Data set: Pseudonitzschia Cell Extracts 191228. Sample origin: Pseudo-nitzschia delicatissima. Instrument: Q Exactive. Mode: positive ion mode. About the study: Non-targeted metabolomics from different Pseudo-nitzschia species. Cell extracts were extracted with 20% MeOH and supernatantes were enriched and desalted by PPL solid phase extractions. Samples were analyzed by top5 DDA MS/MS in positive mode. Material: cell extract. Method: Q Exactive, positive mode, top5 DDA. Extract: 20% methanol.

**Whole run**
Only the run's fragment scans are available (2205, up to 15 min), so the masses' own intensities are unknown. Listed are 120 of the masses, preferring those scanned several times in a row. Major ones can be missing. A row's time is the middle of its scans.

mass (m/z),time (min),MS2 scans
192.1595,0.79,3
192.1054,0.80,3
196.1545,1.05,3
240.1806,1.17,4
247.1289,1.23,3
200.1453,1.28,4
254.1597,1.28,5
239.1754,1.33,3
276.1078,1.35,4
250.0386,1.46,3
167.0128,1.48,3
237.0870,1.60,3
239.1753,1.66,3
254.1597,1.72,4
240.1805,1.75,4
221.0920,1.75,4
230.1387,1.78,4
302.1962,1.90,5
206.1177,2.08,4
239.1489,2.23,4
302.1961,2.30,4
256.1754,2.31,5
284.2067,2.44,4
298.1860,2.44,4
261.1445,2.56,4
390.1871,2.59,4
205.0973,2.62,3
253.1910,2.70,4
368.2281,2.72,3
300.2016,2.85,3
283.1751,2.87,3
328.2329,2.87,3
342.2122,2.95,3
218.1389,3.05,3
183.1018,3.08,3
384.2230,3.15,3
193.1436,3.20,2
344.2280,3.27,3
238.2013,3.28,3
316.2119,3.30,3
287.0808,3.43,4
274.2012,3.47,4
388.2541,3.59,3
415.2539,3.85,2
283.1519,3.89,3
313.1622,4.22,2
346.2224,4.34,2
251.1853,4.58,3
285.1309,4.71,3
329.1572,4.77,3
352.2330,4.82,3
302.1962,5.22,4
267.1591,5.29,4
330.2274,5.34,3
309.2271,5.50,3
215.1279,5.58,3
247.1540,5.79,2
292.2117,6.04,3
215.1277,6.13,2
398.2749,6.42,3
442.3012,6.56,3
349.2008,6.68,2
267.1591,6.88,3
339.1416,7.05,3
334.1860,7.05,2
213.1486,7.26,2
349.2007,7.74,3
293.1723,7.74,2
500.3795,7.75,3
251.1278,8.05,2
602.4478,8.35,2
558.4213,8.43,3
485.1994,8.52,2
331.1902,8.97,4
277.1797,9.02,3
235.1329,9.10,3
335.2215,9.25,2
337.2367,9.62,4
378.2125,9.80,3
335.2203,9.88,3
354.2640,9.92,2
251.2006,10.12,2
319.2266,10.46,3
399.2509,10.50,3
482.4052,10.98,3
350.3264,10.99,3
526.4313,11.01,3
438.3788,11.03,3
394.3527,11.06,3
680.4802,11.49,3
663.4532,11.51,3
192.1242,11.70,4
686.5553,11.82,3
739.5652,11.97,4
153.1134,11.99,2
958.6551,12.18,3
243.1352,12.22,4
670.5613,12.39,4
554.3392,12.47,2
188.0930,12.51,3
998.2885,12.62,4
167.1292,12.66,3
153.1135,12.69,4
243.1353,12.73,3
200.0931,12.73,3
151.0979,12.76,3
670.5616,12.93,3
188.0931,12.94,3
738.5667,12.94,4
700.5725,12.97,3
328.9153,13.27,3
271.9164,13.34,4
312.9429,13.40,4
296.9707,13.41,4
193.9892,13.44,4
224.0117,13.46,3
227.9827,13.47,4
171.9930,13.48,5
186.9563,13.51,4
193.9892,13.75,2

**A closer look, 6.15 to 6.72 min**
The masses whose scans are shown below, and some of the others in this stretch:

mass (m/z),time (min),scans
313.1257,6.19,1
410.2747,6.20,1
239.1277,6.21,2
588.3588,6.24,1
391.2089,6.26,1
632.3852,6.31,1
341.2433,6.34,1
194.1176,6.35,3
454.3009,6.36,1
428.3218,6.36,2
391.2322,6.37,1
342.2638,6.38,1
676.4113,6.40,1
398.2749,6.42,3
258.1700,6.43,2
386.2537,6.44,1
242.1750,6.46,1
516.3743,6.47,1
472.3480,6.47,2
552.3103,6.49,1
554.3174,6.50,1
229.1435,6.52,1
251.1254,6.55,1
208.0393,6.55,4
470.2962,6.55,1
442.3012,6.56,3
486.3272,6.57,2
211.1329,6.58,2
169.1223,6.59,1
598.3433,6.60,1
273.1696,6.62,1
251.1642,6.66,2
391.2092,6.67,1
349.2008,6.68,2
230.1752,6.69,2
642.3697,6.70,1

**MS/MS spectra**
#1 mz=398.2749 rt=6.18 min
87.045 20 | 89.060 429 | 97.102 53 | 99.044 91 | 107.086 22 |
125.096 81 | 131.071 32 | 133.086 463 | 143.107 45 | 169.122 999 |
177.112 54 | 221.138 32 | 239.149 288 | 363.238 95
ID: Likely formula C18H36O8 ([M+NH4]+, ion C18H40NO8+).

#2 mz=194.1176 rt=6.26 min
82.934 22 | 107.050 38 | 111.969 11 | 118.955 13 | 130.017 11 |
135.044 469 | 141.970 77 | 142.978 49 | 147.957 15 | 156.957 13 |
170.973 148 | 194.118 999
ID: Precursor loses C3H9N to 135.044. Tentative composition C11H16NO2+. Another ion of the same compound would help confirm this.

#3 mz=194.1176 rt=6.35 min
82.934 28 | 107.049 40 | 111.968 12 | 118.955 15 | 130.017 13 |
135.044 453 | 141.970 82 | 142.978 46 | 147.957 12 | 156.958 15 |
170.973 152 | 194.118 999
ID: Precursor loses C3H9N to 135.044. Ion formula C11H16NO2+; adduct and structure open. This scan alone may not settle the call.

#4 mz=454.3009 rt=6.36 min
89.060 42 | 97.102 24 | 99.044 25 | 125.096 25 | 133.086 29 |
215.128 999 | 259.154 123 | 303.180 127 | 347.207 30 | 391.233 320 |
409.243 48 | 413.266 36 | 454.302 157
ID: Likely formula C21H40O9 ([M+NH4]+, ion C21H44NO9+).

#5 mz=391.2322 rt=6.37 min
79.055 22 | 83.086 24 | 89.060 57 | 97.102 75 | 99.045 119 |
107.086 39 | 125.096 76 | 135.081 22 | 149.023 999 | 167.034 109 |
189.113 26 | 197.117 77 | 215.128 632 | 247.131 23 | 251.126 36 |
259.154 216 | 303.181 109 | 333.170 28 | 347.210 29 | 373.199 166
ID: Likely formula C19H34O8 ([M+H]+, ion C19H35O8+).
Possible structures for C19H34O8 [M+H]+ (probability): O=C1CCCCCCCC(=O)OCCOCCOCCOCCOCCO1 (in silico) 16%; not listed 84%

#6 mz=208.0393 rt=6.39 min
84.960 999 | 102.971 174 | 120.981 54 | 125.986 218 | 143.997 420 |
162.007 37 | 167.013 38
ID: Probably not a sample metabolite as such: calcium adduct ion, CaC7H10N3O2+.

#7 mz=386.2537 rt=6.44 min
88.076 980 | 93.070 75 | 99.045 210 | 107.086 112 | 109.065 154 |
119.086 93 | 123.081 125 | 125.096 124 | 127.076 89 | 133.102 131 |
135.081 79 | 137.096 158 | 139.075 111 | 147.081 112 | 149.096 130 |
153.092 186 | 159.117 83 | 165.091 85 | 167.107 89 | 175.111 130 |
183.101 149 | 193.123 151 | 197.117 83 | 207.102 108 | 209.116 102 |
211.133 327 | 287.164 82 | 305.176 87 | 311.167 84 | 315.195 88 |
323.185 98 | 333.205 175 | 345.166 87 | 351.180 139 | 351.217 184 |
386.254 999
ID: Precursor loses H2O + NH3 to 351.217. Tentative composition C20H36NO6+.

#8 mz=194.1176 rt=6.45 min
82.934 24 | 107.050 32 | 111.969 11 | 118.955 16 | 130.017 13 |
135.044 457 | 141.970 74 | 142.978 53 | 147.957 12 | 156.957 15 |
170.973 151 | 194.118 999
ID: Precursor loses C3H9N to 135.044. Ion formula C11H16NO2+; adduct and structure open. This scan alone may not settle the call.

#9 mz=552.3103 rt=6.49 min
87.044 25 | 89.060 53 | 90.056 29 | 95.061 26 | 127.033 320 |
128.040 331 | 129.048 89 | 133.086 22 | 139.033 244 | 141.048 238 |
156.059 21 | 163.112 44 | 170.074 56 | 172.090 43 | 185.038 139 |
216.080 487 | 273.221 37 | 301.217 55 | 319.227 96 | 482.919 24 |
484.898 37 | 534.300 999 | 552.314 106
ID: Precursor loses H2O to 534.300. Tentative composition C28H46N3O6S+.

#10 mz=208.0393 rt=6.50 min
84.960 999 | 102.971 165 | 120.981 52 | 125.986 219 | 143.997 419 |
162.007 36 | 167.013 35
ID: Probably not a sample metabolite as such: calcium adduct ion, CaC7H10N3O2+.

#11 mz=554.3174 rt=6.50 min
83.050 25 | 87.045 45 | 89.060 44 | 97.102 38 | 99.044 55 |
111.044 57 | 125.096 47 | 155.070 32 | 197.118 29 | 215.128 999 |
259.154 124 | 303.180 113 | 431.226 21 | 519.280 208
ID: Likely formula C25H44O12 ([M+NH4]+, ion C25H48NO12+). Class: Carboxylic acids and derivatives.

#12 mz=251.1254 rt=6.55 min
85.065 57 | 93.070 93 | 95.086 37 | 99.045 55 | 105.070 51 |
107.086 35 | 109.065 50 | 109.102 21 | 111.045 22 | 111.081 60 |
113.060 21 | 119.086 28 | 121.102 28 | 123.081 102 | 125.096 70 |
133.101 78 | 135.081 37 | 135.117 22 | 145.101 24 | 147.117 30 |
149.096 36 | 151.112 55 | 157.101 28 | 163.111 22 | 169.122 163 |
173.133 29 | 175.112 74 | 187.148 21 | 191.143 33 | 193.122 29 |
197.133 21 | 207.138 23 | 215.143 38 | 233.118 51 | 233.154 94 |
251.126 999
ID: Likely formula C12H20O4 ([M+Na]+, ion C12H20NaO4+).

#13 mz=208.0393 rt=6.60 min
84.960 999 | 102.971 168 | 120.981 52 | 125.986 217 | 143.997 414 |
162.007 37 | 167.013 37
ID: Probably not a sample metabolite as such: calcium adduct ion, CaC7H10N3O2+.

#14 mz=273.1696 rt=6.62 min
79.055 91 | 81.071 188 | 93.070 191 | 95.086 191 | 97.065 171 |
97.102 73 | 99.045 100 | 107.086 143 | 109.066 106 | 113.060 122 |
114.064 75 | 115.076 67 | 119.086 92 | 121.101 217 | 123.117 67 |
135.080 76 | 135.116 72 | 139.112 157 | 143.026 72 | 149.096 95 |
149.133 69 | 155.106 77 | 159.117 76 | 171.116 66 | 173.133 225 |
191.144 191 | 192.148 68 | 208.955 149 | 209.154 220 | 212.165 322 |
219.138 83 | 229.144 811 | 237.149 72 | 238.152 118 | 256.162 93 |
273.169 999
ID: Precursor loses 3 H2O to 219.138, CH2O2 + H2O to 209.154. Fragments with one fitting formula: 121.101 C9H13+, 97.065 C6H9O+, 95.086 C7H11+, 93.070 C7H9+, 81.071 C6H9+.

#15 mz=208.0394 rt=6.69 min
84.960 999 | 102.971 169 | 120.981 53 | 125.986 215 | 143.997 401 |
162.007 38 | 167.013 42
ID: Probably not a sample metabolite as such: calcium adduct ion, CaC7H10N3O2+.

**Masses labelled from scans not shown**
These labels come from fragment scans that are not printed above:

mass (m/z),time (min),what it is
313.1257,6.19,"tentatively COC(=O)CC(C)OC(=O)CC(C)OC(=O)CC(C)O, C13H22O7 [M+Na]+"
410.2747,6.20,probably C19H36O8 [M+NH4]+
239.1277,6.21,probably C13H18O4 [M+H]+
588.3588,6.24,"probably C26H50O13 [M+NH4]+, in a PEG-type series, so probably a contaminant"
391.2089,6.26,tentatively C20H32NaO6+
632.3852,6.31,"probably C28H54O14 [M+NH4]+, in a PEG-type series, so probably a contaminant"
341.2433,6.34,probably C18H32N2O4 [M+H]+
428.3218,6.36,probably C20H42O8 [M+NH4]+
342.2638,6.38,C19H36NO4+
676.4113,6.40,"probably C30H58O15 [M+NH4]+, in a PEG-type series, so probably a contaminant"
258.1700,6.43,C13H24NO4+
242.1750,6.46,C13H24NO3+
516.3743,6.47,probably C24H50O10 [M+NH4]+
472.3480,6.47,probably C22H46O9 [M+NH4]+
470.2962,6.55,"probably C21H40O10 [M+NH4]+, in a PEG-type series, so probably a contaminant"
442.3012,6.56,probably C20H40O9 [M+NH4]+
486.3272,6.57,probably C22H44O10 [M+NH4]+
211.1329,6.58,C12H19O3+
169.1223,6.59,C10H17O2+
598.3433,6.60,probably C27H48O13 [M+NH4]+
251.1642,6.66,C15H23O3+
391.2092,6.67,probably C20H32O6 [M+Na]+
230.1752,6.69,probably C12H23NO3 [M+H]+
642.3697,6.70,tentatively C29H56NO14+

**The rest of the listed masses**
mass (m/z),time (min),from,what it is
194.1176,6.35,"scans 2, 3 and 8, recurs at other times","tentatively C11H16NO2+ (perhaps background, or a peak's tail)"
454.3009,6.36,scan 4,probably C21H40O9 [M+NH4]+
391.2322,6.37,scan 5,"probably C19H34O8 [M+H]+, in a PEG-type series, so probably a contaminant"
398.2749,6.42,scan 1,probably C18H36O8 [M+NH4]+
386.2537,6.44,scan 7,tentatively C20H36NO6+
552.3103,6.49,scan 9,tentatively C28H46N3O6S+
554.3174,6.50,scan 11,probably C25H44O12 [M+NH4]+
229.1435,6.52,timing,probably [M+H]+ of the molecule that gives 251.1254 (C12H20O4)
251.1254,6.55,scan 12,probably C12H20O4 [M+Na]+
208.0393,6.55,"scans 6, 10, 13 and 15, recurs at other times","probably a calcium adduct ion (perhaps background, or a peak's tail)"
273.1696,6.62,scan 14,unknown
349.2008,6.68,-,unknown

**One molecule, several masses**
- At 6.55 min, 2 masses probably come from one molecule, C12H20O4: 251.1254 [M+Na]+ and 229.1435 [M+H]+.